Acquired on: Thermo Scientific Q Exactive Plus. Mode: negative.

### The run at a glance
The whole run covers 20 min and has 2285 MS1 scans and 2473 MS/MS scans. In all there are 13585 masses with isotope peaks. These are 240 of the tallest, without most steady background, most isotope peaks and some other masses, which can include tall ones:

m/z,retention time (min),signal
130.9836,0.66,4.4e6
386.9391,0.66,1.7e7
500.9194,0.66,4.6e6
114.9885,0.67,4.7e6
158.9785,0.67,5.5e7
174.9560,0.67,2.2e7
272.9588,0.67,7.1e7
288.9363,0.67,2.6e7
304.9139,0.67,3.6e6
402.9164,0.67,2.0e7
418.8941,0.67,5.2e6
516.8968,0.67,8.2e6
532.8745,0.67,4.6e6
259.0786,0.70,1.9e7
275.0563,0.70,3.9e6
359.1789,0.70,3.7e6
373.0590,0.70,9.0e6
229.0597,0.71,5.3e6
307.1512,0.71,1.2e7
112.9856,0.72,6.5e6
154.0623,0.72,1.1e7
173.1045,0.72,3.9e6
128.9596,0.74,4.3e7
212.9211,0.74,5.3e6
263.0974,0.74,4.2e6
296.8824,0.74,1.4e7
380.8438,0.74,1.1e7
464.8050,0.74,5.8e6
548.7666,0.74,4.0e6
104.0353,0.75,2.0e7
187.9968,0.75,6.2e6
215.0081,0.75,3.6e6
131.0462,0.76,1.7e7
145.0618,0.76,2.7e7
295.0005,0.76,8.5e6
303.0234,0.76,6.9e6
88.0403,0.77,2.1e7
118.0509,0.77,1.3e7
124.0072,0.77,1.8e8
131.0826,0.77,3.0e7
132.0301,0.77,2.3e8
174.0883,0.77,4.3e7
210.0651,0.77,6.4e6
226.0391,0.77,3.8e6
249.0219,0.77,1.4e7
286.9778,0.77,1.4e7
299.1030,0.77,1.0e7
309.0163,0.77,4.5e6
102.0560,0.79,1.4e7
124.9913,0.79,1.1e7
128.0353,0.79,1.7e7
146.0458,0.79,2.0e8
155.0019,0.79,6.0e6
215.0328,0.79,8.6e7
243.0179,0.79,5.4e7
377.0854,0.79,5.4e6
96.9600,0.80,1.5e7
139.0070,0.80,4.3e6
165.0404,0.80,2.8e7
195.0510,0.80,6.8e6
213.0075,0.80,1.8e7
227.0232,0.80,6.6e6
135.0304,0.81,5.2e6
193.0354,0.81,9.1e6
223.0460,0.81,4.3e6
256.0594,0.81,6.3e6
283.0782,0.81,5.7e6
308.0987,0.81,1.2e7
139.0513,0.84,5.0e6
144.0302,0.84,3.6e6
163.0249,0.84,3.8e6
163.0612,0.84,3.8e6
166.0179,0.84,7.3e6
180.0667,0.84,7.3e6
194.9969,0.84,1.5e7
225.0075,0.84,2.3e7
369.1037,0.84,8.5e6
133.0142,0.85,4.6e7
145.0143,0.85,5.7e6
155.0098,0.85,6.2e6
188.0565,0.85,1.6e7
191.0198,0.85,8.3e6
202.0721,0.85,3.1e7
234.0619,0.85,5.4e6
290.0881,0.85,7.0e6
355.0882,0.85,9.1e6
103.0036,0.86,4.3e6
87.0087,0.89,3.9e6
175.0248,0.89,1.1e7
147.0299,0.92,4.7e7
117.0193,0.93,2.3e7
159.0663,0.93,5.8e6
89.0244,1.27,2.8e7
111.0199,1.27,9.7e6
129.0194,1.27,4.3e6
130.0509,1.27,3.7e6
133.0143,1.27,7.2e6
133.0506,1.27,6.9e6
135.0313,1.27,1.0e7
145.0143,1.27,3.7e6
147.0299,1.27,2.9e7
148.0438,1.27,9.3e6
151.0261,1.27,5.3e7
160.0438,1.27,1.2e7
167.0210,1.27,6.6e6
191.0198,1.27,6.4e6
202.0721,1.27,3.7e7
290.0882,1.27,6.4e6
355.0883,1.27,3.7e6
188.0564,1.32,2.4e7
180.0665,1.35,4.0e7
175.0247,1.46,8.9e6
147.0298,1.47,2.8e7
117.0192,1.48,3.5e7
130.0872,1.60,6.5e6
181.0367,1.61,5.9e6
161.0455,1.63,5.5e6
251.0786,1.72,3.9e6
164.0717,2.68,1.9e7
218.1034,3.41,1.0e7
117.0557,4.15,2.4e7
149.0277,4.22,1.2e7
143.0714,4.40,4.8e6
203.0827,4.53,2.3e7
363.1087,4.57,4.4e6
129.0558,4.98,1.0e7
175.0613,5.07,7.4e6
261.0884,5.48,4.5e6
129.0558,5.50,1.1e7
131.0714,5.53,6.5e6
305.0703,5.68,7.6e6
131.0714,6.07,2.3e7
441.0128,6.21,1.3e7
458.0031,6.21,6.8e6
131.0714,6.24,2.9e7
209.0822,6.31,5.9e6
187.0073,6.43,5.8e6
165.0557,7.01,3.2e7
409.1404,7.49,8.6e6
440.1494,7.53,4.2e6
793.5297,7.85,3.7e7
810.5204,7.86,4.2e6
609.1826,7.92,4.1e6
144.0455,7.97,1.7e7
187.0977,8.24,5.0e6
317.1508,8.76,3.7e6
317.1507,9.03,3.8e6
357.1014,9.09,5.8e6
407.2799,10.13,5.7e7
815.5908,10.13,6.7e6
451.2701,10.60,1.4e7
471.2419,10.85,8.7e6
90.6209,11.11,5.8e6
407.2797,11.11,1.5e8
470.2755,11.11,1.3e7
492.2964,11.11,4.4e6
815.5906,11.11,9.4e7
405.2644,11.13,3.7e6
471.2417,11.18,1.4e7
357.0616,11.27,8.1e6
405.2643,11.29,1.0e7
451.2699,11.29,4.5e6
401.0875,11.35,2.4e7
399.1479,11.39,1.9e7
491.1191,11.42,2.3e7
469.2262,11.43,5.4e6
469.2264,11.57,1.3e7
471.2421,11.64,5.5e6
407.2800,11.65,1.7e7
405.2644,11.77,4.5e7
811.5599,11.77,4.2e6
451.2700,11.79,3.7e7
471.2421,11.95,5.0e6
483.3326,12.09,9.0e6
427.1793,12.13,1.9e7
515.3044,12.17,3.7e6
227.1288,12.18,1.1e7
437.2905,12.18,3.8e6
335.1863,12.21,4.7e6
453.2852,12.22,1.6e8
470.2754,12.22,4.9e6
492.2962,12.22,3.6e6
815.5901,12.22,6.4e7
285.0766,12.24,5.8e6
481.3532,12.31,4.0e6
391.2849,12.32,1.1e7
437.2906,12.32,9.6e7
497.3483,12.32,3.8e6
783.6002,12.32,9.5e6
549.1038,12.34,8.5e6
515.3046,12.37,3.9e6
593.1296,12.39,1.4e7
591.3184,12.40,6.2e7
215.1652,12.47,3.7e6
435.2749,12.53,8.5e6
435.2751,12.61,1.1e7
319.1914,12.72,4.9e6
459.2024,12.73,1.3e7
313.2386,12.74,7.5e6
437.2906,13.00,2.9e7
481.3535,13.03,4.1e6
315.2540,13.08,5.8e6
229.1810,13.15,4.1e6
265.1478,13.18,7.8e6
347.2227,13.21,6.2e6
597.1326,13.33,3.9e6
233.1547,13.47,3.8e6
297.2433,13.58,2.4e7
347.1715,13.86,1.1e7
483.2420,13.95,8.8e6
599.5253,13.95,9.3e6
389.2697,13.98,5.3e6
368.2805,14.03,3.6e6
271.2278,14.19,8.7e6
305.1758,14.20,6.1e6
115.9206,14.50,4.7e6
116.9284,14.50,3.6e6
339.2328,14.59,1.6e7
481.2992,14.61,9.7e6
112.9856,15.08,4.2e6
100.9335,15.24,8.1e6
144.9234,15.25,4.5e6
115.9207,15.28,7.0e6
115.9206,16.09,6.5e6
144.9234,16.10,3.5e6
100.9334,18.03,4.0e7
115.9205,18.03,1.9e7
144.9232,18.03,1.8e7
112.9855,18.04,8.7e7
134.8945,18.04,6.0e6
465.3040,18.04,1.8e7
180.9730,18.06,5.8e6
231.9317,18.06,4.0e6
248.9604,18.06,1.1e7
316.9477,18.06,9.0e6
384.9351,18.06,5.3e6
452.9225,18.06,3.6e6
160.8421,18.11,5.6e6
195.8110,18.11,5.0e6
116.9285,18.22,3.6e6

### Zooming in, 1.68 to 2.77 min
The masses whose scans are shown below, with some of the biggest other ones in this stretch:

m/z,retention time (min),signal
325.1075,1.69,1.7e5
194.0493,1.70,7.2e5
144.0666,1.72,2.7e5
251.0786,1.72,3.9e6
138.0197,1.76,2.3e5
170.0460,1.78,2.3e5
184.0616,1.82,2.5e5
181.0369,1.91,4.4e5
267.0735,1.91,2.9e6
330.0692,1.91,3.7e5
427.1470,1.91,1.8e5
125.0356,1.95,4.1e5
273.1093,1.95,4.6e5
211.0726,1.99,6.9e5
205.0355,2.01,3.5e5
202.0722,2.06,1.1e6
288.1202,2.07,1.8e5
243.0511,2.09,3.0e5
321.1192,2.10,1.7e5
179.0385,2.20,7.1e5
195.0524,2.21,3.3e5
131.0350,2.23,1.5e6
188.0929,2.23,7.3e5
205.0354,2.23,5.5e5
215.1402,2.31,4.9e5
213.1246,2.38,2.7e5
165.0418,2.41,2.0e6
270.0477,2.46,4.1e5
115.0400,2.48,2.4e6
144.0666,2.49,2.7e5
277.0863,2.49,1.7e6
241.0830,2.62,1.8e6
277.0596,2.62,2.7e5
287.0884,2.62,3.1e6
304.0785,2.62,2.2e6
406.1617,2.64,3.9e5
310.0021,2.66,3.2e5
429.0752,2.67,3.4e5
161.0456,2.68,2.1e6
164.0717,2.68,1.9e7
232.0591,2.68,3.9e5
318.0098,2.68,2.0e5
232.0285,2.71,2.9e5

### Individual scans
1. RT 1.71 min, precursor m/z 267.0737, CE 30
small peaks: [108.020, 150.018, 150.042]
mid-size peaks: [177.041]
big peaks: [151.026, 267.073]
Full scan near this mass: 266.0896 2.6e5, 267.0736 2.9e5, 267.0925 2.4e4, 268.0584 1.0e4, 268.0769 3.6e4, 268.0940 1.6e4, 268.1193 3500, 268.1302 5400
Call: Assigned ions: 177.041 C7H5N4O2-, 151.026 C5H3N4O2-. Ion formula C10H11N4O5-; adduct and structure open. Likely class: Purine nucleosides.

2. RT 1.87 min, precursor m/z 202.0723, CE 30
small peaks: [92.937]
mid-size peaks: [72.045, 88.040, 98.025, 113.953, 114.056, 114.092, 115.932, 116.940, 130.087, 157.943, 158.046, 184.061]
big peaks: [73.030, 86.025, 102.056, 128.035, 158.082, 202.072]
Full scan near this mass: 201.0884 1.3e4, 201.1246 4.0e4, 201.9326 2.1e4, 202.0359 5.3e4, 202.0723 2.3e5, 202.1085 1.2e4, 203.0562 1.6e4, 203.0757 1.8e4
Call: Assigned ions: 184.061 C8H10NO4-, 158.082 C7H12NO3-, 128.035 C5H6NO3-, 102.056 C4H8NO2-, 86.025 C3H4NO2-, 73.030 C3H5O2-. Ion formula C8H12NO5-; adduct and structure open. Likely class: Carboxylic acids and derivatives.

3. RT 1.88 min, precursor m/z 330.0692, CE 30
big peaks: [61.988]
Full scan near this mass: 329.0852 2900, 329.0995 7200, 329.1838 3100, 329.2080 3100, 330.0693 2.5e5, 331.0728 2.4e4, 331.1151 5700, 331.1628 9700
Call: No confident match or formula.

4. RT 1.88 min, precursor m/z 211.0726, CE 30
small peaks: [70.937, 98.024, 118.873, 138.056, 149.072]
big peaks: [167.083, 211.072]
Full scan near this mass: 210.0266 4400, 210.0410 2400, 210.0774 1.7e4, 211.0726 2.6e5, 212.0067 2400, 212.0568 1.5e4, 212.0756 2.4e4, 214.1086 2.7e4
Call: Likely formula C9H12N2O4 ([M-H]-, ion C9H11N2O4-).

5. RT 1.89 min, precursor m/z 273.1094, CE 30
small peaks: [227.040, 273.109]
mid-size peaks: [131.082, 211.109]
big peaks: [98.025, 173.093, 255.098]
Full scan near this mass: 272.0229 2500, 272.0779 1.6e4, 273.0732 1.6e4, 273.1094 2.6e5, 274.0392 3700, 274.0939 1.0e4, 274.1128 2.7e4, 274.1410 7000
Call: Assigned product ions: 255.098 C11H15N2O5-, 173.093 C7H13N2O3-, 98.025 C4H4NO2-. Likely formula C11H18N2O6 ([M-H]-, ion C11H17N2O6-). Likely class: Carboxylic acids and derivatives.
Ranked candidates for C11H18N2O6 [M-H]-: CC(=O)NCCCC(NC(=O)CCC(=O)O)C(=O)O (in silico), p=0.06; CC(=O)NC(CCCNC(=O)CCC(=O)O)C(=O)O (in silico), p=0.05; something else, p=0.89

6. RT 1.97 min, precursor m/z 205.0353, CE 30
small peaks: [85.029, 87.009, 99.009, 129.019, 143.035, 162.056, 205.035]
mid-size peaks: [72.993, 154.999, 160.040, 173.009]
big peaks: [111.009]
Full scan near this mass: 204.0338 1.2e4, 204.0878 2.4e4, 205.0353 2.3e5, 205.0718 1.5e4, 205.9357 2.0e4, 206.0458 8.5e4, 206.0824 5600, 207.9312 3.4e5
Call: Fragments: 173.009 C6H5O6-, 111.009 C5H3O3-, 87.009 C3H3O3-, 72.993 C2HO3-. Likely formula C7H10O7 ([M-H]-, ion C7H9O7-). Likely class: Carboxylic acids and derivatives.

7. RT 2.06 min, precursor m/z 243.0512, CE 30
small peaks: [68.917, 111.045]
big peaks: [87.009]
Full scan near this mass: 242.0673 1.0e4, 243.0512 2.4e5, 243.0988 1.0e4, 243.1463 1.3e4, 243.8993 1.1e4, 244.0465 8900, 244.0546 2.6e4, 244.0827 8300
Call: Peaks explained: 111.045 C6H7O2-, 87.009 C3H3O3-. Likely formula C10H12O7 ([M-H]-, ion C10H11O7-).
Ranked candidates for C10H12O7 [M-H]-: C=C(OC1CC(C(=O)O)=CC(O)C1O)C(=O)O, p=0.43; CC1(C(=O)O)OC2C=C(C(=O)O)CC(O)C2O1 (in silico), p=0.05; C=C(OC1C(O)CC=C(C(=O)O)C1O)C(=O)O, p=0.04; something else, p=0.48

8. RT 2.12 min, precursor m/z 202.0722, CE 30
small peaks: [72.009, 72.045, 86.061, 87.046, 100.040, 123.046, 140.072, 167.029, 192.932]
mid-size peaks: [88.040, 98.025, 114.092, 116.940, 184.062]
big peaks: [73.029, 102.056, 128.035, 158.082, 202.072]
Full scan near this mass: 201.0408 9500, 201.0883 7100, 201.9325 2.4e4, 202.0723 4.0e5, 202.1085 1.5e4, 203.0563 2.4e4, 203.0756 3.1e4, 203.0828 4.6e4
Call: Fragment formulas: 128.035 C5H6NO3-, 102.056 C4H8NO2-, 73.029 C3H5O2-. Ion formula C8H12NO5-; adduct and structure open. Likely class: Carboxylic acids and derivatives.

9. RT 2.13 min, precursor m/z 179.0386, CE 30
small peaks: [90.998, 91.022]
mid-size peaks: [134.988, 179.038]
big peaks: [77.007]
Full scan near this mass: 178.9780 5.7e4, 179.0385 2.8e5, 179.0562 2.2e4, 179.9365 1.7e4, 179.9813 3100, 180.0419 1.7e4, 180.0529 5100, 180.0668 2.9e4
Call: Fragment formulas: 91.022 C3H7OS-, 77.007 C2H5OS-. Likely formula C6H12O4S ([M-H]-, ion C6H11O4S-).
Ranked candidates for C6H12O4S [M-H]-: 2-hydroxy-3-(2-hydroxyethylsulfanyl)-2-methylpropanoic acid, CC(O)(CSCCO)C(=O)O, p=0.14; 2-hydroxy-4-(2-hydroxyethylsulfanyl)butanoic acid, O=C(O)C(O)CCSCCO, p=0.12; O=C(O)C(O)CSCCCO (in silico), p=0.05; something else, p=0.69

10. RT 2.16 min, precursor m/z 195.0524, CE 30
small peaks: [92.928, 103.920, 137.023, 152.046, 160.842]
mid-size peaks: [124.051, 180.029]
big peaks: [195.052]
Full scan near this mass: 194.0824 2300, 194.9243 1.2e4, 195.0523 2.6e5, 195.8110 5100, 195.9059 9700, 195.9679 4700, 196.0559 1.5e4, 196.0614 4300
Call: Likely formula C7H8N4O3 ([M-H]-, ion C7H7N4O3-). Likely class: Imidazopyrimidines.
Ranked candidates for C7H8N4O3 [M-H]-: 6,8-dihydroxy-3,7-dimethylpurin-2-one, Cn1c(=O)[nH]c(=O)c2c1[nH]c(=O)n2C, p=0.44; Cn1c(=O)[nH]c(=O)c2[nH]c(=O)n(C)c21, p=0.17; 1,7-dimethyluric acid, Cn1c(=O)[nH]c2[nH]c(=O)n(C)c2c1=O, p=0.08; something else, p=0.31

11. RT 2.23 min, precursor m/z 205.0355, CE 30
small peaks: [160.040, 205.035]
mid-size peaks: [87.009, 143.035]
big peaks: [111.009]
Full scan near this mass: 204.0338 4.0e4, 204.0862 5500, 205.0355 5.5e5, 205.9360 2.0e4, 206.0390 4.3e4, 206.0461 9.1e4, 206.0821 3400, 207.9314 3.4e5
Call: Fragments: 111.009 C5H3O3-, 87.009 C3H3O3-. Likely formula C7H10O7 ([M-H]-, ion C7H9O7-). Likely class: Carboxylic acids and derivatives.

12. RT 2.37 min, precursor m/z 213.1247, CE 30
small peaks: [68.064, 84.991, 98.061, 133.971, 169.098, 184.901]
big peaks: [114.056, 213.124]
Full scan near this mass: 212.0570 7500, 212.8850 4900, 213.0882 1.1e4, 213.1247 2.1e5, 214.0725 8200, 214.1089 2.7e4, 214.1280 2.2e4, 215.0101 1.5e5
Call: Likely formula C10H18N2O3 ([M-H]-, ion C10H17N2O3-). Likely class: Carboxylic acids and derivatives.
Ranked candidates for C10H18N2O3 [M-H]-: Valylproline, CC(C)C(N)C(=O)N1CCCC1C(=O)O, p=0.13; 1-(4-amino-2-methylbutanoyl)pyrrolidine-2-carboxylic acid, CC(CCN)C(=O)N1CCCC1C(=O)O, p=0.09; 1-(4-aminopentanoyl)pyrrolidine-2-carboxylic acid, CC(N)CCC(=O)N1CCCC1C(=O)O, p=0.03; something else, p=0.75

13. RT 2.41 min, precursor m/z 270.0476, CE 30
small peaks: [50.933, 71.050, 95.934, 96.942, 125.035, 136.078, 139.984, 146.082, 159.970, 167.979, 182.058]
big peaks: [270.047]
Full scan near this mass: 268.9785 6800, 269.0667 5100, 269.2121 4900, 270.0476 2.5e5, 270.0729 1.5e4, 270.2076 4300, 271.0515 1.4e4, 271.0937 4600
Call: Ranked ion formulas (unconfirmed): C8H16NO5S2-, score 0.69. If right, neutral C8H17NO5S2, [M-H]-. Assuming C8H16NO5S2-: fragments: 167.979 C3H6NO3S2-, 146.082 C6H12NO3-, 139.984 C2H6NO2S2-, 96.942 HO2S2-.

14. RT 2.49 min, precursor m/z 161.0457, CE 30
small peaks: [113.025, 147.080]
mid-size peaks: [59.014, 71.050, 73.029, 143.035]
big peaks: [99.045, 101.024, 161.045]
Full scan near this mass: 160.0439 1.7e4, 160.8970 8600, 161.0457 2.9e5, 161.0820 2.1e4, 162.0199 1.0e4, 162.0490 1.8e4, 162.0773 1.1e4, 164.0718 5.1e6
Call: Fragment formulas: 101.024 C4H5O3-, 99.045 C5H7O2-, 71.050 C4H7O-. Ion formula C6H9O5-; adduct and structure open.

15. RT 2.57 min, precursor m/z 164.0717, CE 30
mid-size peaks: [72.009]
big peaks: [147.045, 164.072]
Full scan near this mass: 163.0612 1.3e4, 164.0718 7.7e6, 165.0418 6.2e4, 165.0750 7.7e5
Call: Peaks explained: 147.045 C9H7O2-, 72.009 C2H2NO2-. Phenylalanine, NC(Cc1ccccc1)C(=O)O or a close isomer (C9H11NO2, [M-H]-). Likely class: Carboxylic acids and derivatives.
Ranked candidates for C9H11NO2 [M-H]-: Phenylalanine, NC(Cc1ccccc1)C(=O)O, p=0.48; something else, p=0.52

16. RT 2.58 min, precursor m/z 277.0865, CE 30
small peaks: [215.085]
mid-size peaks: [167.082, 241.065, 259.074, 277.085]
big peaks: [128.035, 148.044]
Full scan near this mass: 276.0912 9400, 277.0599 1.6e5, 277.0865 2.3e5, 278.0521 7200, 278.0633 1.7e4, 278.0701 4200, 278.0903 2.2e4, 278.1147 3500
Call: Fragments: 241.065 C10H13N2O3S-, 167.082 C8H11N2O2-, 148.044 C5H10NO2S-, 128.035 C5H6NO3-. [M-H]-, C10H18N2O5S, CSCCC(N=C(O)CCC(N)C(=O)O)C(=O)O, gamma-Glutamylmethionine [level 2]. (Carboxylic acids and derivatives)

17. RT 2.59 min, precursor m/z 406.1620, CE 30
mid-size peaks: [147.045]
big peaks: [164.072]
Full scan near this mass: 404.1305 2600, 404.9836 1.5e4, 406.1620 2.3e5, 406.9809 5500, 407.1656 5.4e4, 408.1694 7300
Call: Peaks explained: 164.072 C9H10NO2-, 147.045 C9H7O2-. Formula only (level 4): C19H25N3O7, [M-H]-.

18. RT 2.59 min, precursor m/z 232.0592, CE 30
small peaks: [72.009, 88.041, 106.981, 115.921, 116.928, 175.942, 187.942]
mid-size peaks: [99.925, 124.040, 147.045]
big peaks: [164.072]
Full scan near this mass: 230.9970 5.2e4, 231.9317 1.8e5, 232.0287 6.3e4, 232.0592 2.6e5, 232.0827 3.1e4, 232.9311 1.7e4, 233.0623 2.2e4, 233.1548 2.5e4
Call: Appears at about the same time as scan 15, and together they fit one molecule, C9H11NO2, as [M-H]- there and [M-H+HCOONa]- here. Best structure, with high confidence: Phenylalanine, NC(Cc1ccccc1)C(=O)O (C9H11NO2, [M-H+HCOONa]-). Likely class: Carboxylic acids and derivatives. Another ion of the same compound would help confirm this.

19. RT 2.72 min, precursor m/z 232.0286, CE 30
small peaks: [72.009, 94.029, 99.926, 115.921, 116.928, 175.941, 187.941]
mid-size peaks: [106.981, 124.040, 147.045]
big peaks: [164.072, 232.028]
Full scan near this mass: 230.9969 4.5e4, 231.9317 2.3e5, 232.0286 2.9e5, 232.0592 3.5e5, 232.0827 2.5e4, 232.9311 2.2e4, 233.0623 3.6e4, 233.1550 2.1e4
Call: Likely formula C8H11NO5S ([M-H]-, ion C8H10NO5S-). Some main peaks are unassigned, so the spectrum may be mixed. The spectrum may be mixed.

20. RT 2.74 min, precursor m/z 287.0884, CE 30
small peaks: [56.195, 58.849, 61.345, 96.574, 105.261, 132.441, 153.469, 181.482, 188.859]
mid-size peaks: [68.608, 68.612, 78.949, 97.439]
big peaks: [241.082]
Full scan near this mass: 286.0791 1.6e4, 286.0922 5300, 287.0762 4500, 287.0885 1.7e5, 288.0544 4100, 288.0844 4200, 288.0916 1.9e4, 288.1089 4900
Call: Ion formula C11H15N2O7-; adduct and structure open.

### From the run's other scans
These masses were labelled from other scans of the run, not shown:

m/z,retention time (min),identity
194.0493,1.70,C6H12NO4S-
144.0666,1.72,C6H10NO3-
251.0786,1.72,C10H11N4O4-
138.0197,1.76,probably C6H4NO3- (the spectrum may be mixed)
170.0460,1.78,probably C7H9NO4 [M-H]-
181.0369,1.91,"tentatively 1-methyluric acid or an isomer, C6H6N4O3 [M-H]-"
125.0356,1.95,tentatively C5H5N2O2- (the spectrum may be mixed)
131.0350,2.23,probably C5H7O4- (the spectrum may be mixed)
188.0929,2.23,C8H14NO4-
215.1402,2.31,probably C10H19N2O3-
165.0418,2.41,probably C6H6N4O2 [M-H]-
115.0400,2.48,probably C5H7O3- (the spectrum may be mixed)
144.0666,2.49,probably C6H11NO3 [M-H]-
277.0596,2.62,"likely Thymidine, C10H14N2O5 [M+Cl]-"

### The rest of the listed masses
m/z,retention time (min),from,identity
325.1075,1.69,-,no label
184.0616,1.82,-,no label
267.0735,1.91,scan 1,C10H11N4O5-
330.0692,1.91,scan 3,no label
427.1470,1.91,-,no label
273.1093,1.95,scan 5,probably C11H18N2O6 [M-H]-
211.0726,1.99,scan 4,probably C9H12N2O4 [M-H]-
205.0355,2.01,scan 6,probably C7H10O7 [M-H]-
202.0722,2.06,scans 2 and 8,C8H12NO5-
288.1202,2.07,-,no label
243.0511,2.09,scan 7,probably C10H12O7 [M-H]-
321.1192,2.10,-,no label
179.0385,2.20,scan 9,probably C6H12O4S [M-H]-
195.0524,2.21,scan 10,probably C7H8N4O3 [M-H]-
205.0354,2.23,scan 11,probably C7H10O7 [M-H]-
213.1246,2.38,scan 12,probably C10H18N2O3 [M-H]-
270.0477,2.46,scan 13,no label
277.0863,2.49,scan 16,"putatively gamma-Glutamylmethionine, C10H18N2O5S [M-H]-"
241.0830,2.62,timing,probably [M-H]- of the molecule that gives 277.0596 (likely Thymidine)
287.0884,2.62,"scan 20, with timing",probably [M+HCOO]- of the molecule that gives 277.0596 (likely Thymidine)
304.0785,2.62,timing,probably [M+NO3]- of the molecule that gives 277.0596 (likely Thymidine)
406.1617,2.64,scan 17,probably C19H25N3O7 [M-H]-
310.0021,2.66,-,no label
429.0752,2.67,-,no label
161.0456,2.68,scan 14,C6H9O5-
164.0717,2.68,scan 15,"Phenylalanine or an isomer, C9H11NO2 [M-H]-"
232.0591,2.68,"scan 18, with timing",probably [M-H+HCOONa]- of the molecule that gives 164.0717 (Phenylalanine or an isomer)
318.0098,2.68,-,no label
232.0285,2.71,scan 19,probably C8H11NO5S [M-H]- (the spectrum may be mixed)

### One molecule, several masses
- At 2.62 min, 4 masses probably come from one molecule, likely Thymidine (C10H14N2O5): 277.0596 [M+Cl]-, 241.0830 [M-H]-, 287.0884 [M+HCOO]- and 304.0785 [M+NO3]-.
- At 2.68 min, 2 masses probably come from one molecule, Phenylalanine or an isomer (C9H11NO2): 164.0717 [M-H]- and 232.0591 [M-H+HCOONa]-.